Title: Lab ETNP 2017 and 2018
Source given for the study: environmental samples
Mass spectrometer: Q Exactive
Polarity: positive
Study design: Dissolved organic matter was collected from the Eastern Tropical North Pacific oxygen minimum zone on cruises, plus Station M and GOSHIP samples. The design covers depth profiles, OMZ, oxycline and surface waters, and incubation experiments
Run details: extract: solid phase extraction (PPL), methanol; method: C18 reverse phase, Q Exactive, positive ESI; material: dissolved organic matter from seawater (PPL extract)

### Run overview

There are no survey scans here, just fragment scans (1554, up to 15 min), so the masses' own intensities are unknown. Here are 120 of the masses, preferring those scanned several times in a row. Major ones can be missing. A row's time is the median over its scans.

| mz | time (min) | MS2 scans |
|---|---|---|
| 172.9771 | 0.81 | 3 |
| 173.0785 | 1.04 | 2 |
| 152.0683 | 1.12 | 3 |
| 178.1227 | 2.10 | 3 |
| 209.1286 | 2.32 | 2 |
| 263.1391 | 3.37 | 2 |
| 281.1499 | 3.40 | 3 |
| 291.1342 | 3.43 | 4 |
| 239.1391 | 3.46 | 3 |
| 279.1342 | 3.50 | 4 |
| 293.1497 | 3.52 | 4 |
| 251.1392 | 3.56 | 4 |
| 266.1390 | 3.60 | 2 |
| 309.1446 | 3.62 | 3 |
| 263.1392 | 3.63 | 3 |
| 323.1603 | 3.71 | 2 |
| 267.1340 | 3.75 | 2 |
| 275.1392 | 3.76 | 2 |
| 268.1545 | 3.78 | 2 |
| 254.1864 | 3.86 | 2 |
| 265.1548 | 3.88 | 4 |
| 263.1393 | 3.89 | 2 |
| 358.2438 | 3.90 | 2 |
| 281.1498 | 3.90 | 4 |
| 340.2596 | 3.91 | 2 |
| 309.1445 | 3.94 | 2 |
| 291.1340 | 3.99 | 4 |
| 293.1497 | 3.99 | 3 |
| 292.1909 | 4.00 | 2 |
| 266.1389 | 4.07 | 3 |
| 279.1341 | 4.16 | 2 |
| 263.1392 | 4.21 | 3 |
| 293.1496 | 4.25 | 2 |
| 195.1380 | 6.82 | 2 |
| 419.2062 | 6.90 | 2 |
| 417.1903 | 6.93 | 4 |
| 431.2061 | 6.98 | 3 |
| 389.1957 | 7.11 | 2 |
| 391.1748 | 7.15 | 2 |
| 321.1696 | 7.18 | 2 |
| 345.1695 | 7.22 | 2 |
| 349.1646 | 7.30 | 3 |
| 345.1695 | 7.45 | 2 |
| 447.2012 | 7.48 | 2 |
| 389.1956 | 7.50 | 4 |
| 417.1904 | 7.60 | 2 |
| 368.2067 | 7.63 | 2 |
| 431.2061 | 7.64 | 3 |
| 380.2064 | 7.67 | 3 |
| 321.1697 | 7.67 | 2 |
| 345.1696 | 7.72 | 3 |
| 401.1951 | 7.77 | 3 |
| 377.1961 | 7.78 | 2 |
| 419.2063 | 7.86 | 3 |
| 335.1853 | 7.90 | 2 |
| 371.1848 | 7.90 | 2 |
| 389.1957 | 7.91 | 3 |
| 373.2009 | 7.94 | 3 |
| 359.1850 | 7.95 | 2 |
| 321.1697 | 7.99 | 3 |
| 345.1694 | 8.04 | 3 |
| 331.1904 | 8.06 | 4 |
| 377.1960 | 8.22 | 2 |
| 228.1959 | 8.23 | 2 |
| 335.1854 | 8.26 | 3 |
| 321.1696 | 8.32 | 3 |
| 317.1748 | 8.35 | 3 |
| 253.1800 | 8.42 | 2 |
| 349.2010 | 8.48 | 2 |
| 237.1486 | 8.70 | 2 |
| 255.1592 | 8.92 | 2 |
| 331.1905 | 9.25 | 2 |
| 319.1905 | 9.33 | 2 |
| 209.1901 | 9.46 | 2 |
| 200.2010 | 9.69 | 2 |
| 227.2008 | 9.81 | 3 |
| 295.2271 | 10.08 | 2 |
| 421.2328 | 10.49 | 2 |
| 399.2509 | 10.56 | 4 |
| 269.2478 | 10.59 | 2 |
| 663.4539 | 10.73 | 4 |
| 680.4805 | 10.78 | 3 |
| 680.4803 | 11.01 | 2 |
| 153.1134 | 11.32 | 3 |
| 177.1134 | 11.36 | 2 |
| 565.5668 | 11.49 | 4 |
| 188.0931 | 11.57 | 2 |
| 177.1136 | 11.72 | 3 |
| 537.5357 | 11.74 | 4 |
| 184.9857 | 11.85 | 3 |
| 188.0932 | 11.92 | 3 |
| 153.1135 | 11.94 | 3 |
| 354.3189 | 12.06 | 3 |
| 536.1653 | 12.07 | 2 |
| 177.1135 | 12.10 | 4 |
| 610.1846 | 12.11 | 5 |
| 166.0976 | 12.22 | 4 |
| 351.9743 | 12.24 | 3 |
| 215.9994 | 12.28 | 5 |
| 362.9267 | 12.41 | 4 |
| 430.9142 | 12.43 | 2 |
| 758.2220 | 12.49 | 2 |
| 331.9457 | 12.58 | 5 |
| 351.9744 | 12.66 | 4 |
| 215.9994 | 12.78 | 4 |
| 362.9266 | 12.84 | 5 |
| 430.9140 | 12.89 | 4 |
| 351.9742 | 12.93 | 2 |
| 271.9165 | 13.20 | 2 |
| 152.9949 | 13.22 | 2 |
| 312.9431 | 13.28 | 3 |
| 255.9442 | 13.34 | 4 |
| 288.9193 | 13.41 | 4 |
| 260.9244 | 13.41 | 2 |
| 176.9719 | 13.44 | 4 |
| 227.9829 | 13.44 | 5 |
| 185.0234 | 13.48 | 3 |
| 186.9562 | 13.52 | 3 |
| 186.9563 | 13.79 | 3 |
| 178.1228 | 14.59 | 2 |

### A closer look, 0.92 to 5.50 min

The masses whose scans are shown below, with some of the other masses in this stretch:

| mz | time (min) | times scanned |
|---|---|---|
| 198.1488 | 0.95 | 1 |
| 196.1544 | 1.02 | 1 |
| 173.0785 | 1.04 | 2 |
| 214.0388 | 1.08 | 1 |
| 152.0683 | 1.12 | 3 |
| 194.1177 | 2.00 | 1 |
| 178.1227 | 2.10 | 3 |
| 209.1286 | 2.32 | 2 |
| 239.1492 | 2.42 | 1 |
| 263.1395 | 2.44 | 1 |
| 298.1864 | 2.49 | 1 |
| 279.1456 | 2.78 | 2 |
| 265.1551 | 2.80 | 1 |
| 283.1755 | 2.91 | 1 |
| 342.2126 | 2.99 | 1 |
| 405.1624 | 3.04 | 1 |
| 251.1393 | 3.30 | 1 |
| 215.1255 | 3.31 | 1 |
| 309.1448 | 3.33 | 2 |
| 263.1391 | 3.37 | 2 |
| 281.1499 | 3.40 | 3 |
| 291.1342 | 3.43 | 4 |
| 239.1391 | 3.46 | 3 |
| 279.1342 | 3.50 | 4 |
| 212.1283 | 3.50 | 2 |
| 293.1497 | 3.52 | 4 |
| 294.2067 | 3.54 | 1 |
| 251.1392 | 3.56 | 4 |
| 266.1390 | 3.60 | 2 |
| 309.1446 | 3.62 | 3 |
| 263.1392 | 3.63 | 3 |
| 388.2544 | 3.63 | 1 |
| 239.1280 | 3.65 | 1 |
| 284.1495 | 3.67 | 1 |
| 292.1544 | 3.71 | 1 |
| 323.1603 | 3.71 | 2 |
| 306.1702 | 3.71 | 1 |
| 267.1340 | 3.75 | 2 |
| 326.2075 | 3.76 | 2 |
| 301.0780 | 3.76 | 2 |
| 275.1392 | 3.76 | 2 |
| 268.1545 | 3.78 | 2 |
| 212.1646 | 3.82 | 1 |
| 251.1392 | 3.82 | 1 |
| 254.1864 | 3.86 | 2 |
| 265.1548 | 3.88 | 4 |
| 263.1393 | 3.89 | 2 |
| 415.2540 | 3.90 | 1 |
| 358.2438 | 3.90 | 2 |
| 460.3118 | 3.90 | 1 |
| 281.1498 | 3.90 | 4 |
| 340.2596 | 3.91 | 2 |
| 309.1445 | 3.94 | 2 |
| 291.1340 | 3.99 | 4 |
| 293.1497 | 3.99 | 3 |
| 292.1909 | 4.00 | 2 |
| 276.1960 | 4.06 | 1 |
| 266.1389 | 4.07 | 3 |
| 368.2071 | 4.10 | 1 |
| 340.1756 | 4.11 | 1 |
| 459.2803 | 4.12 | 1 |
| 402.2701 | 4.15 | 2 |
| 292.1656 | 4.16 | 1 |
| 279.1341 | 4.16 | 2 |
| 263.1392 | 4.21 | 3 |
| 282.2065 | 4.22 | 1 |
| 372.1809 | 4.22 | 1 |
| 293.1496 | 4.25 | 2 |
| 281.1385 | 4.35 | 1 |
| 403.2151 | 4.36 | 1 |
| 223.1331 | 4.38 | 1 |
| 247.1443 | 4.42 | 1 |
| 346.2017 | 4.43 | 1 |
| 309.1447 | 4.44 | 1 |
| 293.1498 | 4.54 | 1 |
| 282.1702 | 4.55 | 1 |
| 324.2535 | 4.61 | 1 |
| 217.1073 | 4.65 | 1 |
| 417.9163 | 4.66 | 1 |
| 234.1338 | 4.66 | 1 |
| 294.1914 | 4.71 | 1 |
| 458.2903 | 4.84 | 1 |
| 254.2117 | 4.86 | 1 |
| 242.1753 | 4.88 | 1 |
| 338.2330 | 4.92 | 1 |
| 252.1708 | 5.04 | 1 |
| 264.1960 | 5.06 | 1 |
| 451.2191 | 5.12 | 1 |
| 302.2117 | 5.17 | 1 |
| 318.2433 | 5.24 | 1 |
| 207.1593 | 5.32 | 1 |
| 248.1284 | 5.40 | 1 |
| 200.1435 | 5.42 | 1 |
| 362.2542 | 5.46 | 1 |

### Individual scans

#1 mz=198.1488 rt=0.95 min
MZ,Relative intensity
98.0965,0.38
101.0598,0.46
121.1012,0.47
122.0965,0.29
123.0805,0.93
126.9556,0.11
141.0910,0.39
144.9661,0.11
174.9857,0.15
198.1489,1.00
The ion is C11H20NO2+.
Peaks: 198.1489 = precursor; 141.0910 = C8H13O2+ loss of C3H7N; 123.0805 = C8H11O+ loss of C3H9NO; 122.0965 = C8H12N+ loss of C3H8O2; 121.1012 = C9H13+ loss of C2H7NO2; 101.0598 = C5H9O2+ loss of C6H11N; 98.0965 = C6H12N+

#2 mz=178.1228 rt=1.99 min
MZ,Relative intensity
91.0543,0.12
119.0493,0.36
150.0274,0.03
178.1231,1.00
The ion is C11H16NO+.
Structure candidates for C11H16NO [M]+, most likely first: trimethyl(phenacyl)azanium, C[N+](C)(C)CC(=O)c1ccccc1 0.31; none of these 0.69
Peaks: 178.1231 = precursor; 119.0493 = C8H7O+ loss of C3H9N; 91.0543 = C7H7+ loss of C4H9NO

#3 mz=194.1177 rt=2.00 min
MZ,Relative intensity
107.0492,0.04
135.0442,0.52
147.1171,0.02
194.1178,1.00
The ion is C11H16NO2+.
Peaks: 194.1178 = precursor; 135.0442 = C8H7O2+ loss of C3H9N; 107.0492 = C7H7O+ loss of C4H9NO

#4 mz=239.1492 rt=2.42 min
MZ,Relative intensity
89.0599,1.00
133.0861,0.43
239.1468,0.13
The ion is C10H23O6+. Class: Organooxygen compounds. May be an in-source fragment.
Peaks: 239.1468 = precursor; 133.0861 = C6H13O3+; 89.0599 = C4H9O2+

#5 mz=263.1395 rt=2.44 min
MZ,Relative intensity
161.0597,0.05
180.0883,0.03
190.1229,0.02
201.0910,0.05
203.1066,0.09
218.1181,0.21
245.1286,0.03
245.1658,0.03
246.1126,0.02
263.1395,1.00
The ion is C14H19N2O3+.
Peaks: 263.1395 = precursor; 246.1126 = C14H16NO3+ loss of NH3; 245.1286 = C14H17N2O2+ loss of H2O; 218.1181 = C13H16NO2+ loss of CH3NO; 203.1066 = C13H15O2+ loss of CH4N2O; 201.0910 = C13H13O2+ loss of CH6N2O; 190.1229 = C12H16NO+ loss of C2H3NO2; 161.0597 = C10H9O2+

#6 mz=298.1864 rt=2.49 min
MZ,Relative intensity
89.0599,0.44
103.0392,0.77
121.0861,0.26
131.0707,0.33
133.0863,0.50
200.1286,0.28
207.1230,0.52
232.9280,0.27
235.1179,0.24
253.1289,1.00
The ion is C12H28NO7+. Class: Carboxylic acids and derivatives.
Peaks: 253.1289 = C10H21O7+ loss of C2H7N; 235.1179 = C10H19O6+; 207.1230 = C9H19O5+ loss of C3H9NO2; 200.1286 = C10H18NO3+; 133.0863 = C6H13O3+; 131.0707 = C6H11O3+; 121.0861 = C5H13O3+; 103.0392 = C4H7O3+; 89.0599 = C4H9O2+

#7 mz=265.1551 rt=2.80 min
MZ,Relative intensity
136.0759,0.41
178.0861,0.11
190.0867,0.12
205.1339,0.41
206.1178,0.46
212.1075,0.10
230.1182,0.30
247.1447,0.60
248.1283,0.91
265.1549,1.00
The ion is C14H21N2O3+.
Peaks: 265.1549 = precursor; 248.1283 = C14H18NO3+ loss of NH3; 247.1447 = C14H19N2O2+ loss of H2O; 230.1182 = C14H16NO2+ loss of H2O + NH3; 212.1075 = C14H14NO+ loss of 2 H2O + NH3; 206.1178 = C12H16NO2+ loss of C2H5NO; 205.1339 = C12H17N2O+ loss of C2H4O2; 190.0867 = C11H12NO2+ loss of C3H9NO; 178.0861 = C10H12NO2+ loss of C4H9NO; 136.0759 = C8H10NO+

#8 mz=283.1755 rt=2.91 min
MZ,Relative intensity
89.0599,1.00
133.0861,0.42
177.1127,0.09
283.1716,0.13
[M+H]+ of Hexaethylene glycol (C12H26O7); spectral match. OCCOCCOCCOCCOCCOCCO.
Peaks: 177.1127 = C8H17O4+; 133.0861 = C6H13O3+; 89.0599 = C4H9O2+

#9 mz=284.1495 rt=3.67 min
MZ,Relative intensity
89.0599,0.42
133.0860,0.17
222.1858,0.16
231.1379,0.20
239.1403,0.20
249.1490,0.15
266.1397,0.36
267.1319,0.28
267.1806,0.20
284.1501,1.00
Best ion formula, uncertain: C14H22NO5+.
Peaks: 284.1501 = precursor; 266.1397 = C14H20NO4+ loss of H2O; 133.0860 = C6H13O3+; 89.0599 = C4H9O2+

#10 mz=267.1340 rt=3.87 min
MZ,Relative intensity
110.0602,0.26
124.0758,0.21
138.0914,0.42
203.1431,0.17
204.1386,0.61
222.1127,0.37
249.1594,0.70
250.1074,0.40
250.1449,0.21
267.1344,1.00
Best ion formula, uncertain: C13H19N2O4+.
Peaks: 267.1344 = precursor; 250.1074 = C13H16NO4+ loss of NH3; 222.1127 = C12H16NO3+ loss of CH3NO; 138.0914 = C8H12NO+; 124.0758 = C7H10NO+; 110.0602 = C6H8NO+

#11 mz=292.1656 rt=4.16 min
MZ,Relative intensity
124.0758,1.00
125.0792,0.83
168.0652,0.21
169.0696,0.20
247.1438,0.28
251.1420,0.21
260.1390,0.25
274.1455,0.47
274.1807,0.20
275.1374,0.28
Neutral losses: CH4O to 260.1390, CH3NO to 247.1438. By mass alone: 124.0758 C7H10NO+.

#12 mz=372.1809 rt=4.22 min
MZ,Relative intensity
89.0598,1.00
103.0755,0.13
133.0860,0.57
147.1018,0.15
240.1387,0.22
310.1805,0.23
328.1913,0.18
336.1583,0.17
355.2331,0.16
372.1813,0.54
Best ion formula, uncertain: C21H26NO5+.
Peaks: 372.1813 = precursor; 328.1913 = C20H26NO3+ loss of CO2; 310.1805 = C20H24NO2+ loss of CH2O3; 240.1387 = C16H18NO+; 147.1018 = C7H15O3+; 103.0755 = C5H11O2+

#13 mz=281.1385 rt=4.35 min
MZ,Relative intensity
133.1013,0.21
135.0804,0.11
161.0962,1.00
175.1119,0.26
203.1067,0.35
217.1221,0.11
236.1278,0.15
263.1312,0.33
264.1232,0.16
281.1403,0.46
C15H21O5+; most likely C15H20O5 as [M+H]+. No structure assigned.
Peaks: 281.1403 = precursor; 217.1221 = C14H17O2+ loss of CH2O2 + H2O; 203.1067 = C13H15O2+ loss of C2H6O3; 175.1119 = C12H15O+; 161.0962 = C11H13O+; 135.0804 = C9H11O+; 133.1013 = C10H13+

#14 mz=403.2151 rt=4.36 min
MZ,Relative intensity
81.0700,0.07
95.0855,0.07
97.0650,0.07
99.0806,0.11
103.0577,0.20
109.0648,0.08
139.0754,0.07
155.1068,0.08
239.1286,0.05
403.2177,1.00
Formula candidates: C20H35O6S+, score 0.28. By mass alone: 155.1068 C9H15O2+, 109.0648 C7H9O+, 99.0806 C6H11O+, 97.0650 C6H9O+, 95.0855 C7H11+, 81.0700 C6H9+.

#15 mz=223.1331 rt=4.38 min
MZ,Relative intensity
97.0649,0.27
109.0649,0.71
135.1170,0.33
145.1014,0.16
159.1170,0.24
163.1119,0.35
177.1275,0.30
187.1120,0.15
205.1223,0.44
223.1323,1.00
The ion is C13H19O3+.
Peaks: 223.1323 = precursor; 205.1223 = C13H17O2+ loss of H2O; 187.1120 = C13H15O+ loss of 2 H2O; 177.1275 = C12H17O+ loss of CH2O2; 163.1119 = C11H15O+ loss of C2H4O2; 159.1170 = C12H15+ loss of CH2O2 + H2O; 145.1014 = C11H13+ loss of C2H6O3; 135.1170 = C10H15+ loss of C3H4O3; 109.0649 = C7H9O+; 97.0649 = C6H9O+

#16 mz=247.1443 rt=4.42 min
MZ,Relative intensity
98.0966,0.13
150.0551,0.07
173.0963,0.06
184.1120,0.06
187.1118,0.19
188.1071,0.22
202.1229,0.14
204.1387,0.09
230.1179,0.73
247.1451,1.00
The ion is C14H19N2O2+.
Peaks: 247.1451 = precursor; 230.1179 = C14H16NO2+ loss of NH3; 204.1387 = C13H18NO+ loss of HNCO; 202.1229 = C13H16NO+ loss of CH3NO; 188.1071 = C12H14NO+ loss of C2H5NO; 187.1118 = C13H15O+ loss of CH4N2O; 184.1120 = C13H14N+ loss of CH5NO2; 173.0963 = C12H13O+ loss of C2H6N2O; 150.0551 = C8H8NO2+ loss of C6H11N; 98.0966 = C6H12N+

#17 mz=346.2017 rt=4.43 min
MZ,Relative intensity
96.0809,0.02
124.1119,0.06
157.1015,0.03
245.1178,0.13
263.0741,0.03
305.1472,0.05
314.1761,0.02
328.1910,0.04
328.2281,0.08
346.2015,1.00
The ion is C20H28NO4+.
Peaks: 346.2015 = precursor; 328.1910 = C20H26NO3+ loss of H2O; 314.1761 = C19H24NO3+ loss of CH4O; 245.1178 = C15H17O3+; 157.1015 = C12H13+; 124.1119 = C8H14N+; 96.0809 = C6H10N+

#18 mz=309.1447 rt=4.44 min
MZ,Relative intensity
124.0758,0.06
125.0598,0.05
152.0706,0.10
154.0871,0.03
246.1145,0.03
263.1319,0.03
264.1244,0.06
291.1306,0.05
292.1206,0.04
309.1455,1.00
The ion is C15H21N2O5+.
Peaks: 309.1455 = precursor; 264.1244 = C14H18NO4+ loss of CH3NO; 154.0871 = C8H12NO2+; 152.0706 = C8H10NO2+; 125.0598 = C7H9O2+; 124.0758 = C7H10NO+

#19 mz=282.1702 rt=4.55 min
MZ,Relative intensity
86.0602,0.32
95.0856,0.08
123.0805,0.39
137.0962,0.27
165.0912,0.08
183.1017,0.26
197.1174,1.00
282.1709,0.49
The ion is C15H24NO4+.
Peaks: 282.1709 = precursor; 197.1174 = C11H17O3+ loss of C4H7NO; 183.1017 = C10H15O3+ loss of C5H9NO; 165.0912 = C10H13O2+; 137.0962 = C9H13O+; 123.0805 = C8H11O+; 95.0856 = C7H11+; 86.0602 = C4H8NO+

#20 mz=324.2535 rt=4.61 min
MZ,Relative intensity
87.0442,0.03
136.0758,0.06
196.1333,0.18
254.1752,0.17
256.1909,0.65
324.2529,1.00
Best ion formula, uncertain: C19H34NO3+.
Peaks: 324.2529 = precursor; 256.1909 = C14H26NO3+ loss of C5H8; 254.1752 = C14H24NO3+ loss of C5H10; 196.1333 = C11H18NO2+; 136.0758 = C8H10NO+; 87.0442 = C4H7O2+

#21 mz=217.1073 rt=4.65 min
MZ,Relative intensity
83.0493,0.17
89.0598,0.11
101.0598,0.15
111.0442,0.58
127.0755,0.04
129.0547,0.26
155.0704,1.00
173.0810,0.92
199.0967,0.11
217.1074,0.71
The ion is C10H17O5+.
Peaks: 217.1074 = precursor; 199.0967 = C10H15O4+ loss of H2O; 173.0810 = C8H13O4+ loss of C2H4O; 155.0704 = C8H11O3+ loss of C2H6O2; 129.0547 = C6H9O3+ loss of C4H8O2; 127.0755 = C7H11O2+ loss of C3H6O3; 111.0442 = C6H7O2+; 101.0598 = C5H9O2+; 89.0598 = C4H9O2+; 83.0493 = C5H7O+

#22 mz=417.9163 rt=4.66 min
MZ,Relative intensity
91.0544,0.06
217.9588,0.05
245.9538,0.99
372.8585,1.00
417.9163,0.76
Likely inorganic or metal-containing ion.

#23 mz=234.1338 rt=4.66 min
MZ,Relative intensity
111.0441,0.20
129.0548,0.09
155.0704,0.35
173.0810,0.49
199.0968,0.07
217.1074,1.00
The ion is C10H20NO5+.
Peaks: 217.1074 = C10H17O5+ loss of NH3; 199.0968 = C10H15O4+ loss of H2O + NH3; 173.0810 = C8H13O4+ loss of C2H7NO; 155.0704 = C8H11O3+; 129.0548 = C6H9O3+; 111.0441 = C6H7O2+

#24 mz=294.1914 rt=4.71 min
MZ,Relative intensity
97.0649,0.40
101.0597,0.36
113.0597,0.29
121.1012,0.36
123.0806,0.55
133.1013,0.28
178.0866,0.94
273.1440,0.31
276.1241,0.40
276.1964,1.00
Best ion formula, uncertain: C13H28NO6+. This spectrum alone may not be enough to confirm it.
Peaks: 178.0866 = C10H12NO2+; 133.1013 = C10H13+; 123.0806 = C8H11O+; 121.1012 = C9H13+; 113.0597 = C6H9O2+; 101.0597 = C5H9O2+; 97.0649 = C6H9O+

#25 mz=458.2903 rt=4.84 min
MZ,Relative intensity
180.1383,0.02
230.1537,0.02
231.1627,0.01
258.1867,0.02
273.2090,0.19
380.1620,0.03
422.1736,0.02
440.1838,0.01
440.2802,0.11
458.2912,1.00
Best ion formula, uncertain: C27H40NO5+.
Peaks: 458.2912 = precursor; 440.2802 = C27H38NO4+ loss of H2O; 273.2090 = C18H27NO+•; 230.1537 = C15H20NO+; 180.1383 = C11H18NO+

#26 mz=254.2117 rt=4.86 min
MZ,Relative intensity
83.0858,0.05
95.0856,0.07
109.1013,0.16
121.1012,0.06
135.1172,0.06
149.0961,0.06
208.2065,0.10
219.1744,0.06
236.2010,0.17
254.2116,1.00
The ion is C15H28NO2+.
Peaks: 254.2116 = precursor; 236.2010 = C15H26NO+ loss of H2O; 219.1744 = C15H23O+ loss of H2O + NH3; 208.2065 = C14H26N+ loss of CH2O2; 135.1172 = C10H15+; 121.1012 = C9H13+; 109.1013 = C8H13+; 95.0856 = C7H11+; 83.0858 = C6H11+

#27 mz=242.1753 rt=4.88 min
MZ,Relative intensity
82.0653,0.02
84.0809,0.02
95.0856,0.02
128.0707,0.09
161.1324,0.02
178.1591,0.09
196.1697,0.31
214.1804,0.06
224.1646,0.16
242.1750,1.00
C13H24NO3+; most likely C13H23NO3 as [M+H]+. No structure assigned.
Peaks: 242.1750 = precursor; 224.1646 = C13H22NO2+ loss of H2O; 214.1804 = C12H24NO2+ loss of CO; 196.1697 = C12H22NO+ loss of CH2O2; 178.1591 = C12H20N+ loss of CH2O2 + H2O; 161.1324 = C12H17+; 128.0707 = C6H10NO2+; 95.0856 = C7H11+; 84.0809 = C5H10N+; 82.0653 = C5H8N+

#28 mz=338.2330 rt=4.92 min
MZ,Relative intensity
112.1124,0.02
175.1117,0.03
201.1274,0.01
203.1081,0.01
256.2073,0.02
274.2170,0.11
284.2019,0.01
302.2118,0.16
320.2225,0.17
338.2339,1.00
The ion is C19H32NO4+.
Peaks: 338.2339 = precursor; 320.2225 = C19H30NO3+ loss of H2O; 302.2118 = C19H28NO2+ loss of 2 H2O; 284.2019 = C19H26NO+ loss of 3 H2O; 274.2170 = C18H28NO+ loss of CH2O2 + H2O; 256.2073 = C18H26N+; 175.1117 = C12H15O+; 112.1124 = C7H14N+

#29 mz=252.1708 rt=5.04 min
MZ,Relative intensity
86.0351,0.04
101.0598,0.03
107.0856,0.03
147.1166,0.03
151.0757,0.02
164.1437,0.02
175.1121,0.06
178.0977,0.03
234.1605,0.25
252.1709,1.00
C13H22N3O2+; most likely C13H21N3O2 as [M+H]+. No structure assigned.
Peaks: 252.1709 = precursor; 234.1605 = C13H20N3O+ loss of H2O; 178.0977 = C9H12N3O+ loss of C4H10O; 175.1121 = C12H15O+ loss of CH7N3O; 164.1437 = C11H18N+ loss of C2H4N2O2; 151.0757 = C9H11O2+; 147.1166 = C11H15+; 107.0856 = C8H11+; 101.0598 = C5H9O2+

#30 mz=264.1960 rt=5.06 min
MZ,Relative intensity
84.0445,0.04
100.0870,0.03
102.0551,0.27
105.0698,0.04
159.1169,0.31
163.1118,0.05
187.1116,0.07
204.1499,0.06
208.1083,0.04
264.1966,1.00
C16H26NO2+; most likely C16H25NO2 as [M+H]+. No structure assigned.
Peaks: 264.1966 = precursor; 187.1116 = C13H15O+; 163.1118 = C11H15O+; 159.1169 = C12H15+; 105.0698 = C8H9+; 102.0551 = C4H8NO2+; 84.0445 = C4H6NO+

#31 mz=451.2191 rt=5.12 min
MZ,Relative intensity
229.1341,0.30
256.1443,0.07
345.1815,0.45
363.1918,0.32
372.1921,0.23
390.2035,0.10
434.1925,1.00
Best ion formula, uncertain: C21H31N4O7+.
Peaks: 434.1925 = C21H28N3O7+ loss of NH3; 390.2035 = C20H28N3O5+ loss of CH3NO2; 372.1921 = C20H26N3O4+ loss of CH5NO3; 363.1918 = C19H27N2O5+ loss of C2H4N2O2; 345.1815 = C19H25N2O4+; 256.1443 = C15H18N3O+; 229.1341 = C14H17N2O+

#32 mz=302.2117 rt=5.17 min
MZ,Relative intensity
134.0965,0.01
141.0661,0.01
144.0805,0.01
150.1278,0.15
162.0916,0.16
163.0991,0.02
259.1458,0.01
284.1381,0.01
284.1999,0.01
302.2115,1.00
The ion is C19H28NO2+.
Peaks: 302.2115 = precursor; 163.0991 = C10H13NO+•; 162.0916 = C10H12NO+; 150.1278 = C10H16N+; 144.0805 = C10H10N+; 134.0965 = C9H12N+

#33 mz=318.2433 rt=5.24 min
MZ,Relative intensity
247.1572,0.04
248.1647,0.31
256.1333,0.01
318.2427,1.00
Best ion formula, uncertain: C20H32NO2+.
Peaks: 318.2427 = precursor; 248.1647 = C15H22NO2+ loss of C5H10; 247.1572 = C15H21NO2+•

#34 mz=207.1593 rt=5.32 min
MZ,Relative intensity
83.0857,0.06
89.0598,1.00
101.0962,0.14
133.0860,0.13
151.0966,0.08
[M+H]+ of C10H22O4: Triethylene glycol monobutyl ether, CCCCOCCOCCOCCO.
Structure candidates for C10H22O4 [M+H]+, most likely first: Triethylene glycol monobutyl ether, CCCCOCCOCCOCCO 0.98; none of these 0.02
Peaks: 151.0966 = C6H15O4+ loss of C4H8; 133.0860 = C6H13O3+ loss of C4H10O; 101.0962 = C6H13O+; 89.0598 = C4H9O2+; 83.0857 = C6H11+

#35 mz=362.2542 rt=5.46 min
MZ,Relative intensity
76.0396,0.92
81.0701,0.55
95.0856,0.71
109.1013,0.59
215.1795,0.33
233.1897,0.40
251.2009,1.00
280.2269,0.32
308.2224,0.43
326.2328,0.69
C18H36NO6+; most likely C18H35NO6 as [M+H]+. No structure assigned.
Structure candidates for C18H35NO6 [M+H]+, most likely first: O=C(O)CNC(=O)CCCCCCCC(O)C(O)CCCCCCO (in silico) 0.16; none of these 0.84
Peaks: 326.2328 = C18H32NO4+ loss of 2 H2O; 308.2224 = C18H30NO3+ loss of 3 H2O; 280.2269 = C17H30NO2+; 251.2009 = C16H27O2+; 233.1897 = C16H25O+; 215.1795 = C16H23+; 109.1013 = C8H13+; 95.0856 = C7H11+; 81.0701 = C6H9+; 76.0396 = C2H6NO2+

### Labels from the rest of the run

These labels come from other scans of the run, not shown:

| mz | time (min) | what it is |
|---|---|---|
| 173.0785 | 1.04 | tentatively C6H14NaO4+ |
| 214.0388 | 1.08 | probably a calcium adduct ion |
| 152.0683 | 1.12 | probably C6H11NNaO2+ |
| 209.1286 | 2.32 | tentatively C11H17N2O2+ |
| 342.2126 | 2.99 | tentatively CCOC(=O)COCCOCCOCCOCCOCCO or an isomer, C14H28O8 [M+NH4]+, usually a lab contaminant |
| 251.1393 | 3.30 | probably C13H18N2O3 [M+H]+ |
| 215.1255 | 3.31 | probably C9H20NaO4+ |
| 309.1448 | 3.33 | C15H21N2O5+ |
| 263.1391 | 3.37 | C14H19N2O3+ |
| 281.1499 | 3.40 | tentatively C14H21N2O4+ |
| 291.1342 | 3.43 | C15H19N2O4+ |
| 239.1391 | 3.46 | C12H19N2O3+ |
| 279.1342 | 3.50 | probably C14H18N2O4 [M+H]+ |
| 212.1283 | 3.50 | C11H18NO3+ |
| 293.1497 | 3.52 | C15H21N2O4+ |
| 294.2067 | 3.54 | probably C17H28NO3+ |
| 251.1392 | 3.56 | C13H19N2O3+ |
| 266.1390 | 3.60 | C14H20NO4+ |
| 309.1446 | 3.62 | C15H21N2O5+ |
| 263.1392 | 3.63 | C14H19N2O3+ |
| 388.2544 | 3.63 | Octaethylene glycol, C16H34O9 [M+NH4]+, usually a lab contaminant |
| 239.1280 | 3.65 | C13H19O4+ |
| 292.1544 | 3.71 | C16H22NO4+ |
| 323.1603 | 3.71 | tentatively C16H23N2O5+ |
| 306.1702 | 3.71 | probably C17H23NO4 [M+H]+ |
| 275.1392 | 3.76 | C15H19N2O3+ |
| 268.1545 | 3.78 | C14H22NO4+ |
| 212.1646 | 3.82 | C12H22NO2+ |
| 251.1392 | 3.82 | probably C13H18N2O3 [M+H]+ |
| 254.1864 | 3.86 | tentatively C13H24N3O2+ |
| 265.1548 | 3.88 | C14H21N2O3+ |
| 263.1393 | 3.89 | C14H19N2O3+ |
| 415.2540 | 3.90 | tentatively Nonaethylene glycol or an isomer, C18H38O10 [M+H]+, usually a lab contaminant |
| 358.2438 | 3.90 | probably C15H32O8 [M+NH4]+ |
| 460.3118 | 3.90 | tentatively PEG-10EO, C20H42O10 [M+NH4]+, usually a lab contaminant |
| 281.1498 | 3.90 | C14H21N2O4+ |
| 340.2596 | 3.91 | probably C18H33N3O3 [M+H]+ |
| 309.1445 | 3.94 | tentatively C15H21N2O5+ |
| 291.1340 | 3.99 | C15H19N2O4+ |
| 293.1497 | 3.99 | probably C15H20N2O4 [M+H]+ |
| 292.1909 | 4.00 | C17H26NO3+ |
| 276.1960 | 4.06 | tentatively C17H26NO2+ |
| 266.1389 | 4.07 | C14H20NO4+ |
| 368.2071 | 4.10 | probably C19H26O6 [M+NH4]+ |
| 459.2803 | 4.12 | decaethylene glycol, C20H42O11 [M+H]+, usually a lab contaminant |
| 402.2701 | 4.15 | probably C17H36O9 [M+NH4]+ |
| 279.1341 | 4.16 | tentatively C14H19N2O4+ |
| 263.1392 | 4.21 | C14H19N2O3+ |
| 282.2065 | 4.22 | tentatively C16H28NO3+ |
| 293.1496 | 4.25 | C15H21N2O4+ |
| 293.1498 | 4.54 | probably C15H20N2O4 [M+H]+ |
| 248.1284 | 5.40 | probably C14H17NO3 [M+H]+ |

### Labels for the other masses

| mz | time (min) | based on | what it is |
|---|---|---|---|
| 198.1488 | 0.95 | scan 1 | C11H20NO2+ |
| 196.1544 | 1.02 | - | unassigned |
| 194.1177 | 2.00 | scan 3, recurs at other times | C11H16NO2+ (perhaps background, or a peak's tail) |
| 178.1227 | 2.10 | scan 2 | C11H16NO+ |
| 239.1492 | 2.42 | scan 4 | C10H23O6+, in a PEG-type series, so probably a contaminant |
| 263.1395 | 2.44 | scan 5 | C14H19N2O3+ |
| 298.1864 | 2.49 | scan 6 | C12H28NO7+ |
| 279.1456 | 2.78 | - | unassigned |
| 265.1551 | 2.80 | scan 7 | C14H21N2O3+ |
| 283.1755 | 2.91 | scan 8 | putatively Hexaethylene glycol, C12H26O7 [M+H]+, usually a lab contaminant |
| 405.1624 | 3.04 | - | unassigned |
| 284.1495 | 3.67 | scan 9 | tentatively C14H22NO5+ |
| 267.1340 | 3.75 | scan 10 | tentatively C13H19N2O4+ |
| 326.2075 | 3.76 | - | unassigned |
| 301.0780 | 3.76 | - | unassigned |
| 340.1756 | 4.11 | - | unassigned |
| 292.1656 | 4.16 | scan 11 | unassigned |
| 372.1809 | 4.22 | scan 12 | tentatively C21H26NO5+ |
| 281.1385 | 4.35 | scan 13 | probably C15H20O5 [M+H]+ |
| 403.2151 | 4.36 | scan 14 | unassigned |
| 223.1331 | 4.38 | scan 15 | C13H19O3+ |
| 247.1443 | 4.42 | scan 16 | C14H19N2O2+ |
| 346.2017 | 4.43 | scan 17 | C20H28NO4+ |
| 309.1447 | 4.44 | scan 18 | C15H21N2O5+ |
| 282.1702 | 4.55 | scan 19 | C15H24NO4+ |
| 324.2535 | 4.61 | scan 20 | tentatively C19H34NO3+ |
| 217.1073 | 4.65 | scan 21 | C10H17O5+ |
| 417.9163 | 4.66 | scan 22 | probably an inorganic or metal-containing ion |
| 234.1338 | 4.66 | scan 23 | C10H20NO5+ |
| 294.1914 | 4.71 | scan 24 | tentatively C13H28NO6+ |
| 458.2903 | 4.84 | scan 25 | tentatively C27H40NO5+ |
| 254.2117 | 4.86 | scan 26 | C15H28NO2+ |
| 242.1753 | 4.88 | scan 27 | probably C13H23NO3 [M+H]+ |
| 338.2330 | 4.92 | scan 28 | C19H32NO4+ |
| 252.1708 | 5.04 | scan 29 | probably C13H21N3O2 [M+H]+ |
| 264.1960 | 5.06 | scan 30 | probably C16H25NO2 [M+H]+ |
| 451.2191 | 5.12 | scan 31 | tentatively C21H31N4O7+ |
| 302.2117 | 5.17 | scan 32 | C19H28NO2+ |
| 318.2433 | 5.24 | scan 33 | tentatively C20H32NO2+ |
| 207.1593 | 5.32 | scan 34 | Triethylene glycol monobutyl ether, C10H22O4 [M+H]+, usually a lab contaminant |
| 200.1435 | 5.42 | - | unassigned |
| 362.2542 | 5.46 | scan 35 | probably C18H35NO6 [M+H]+ |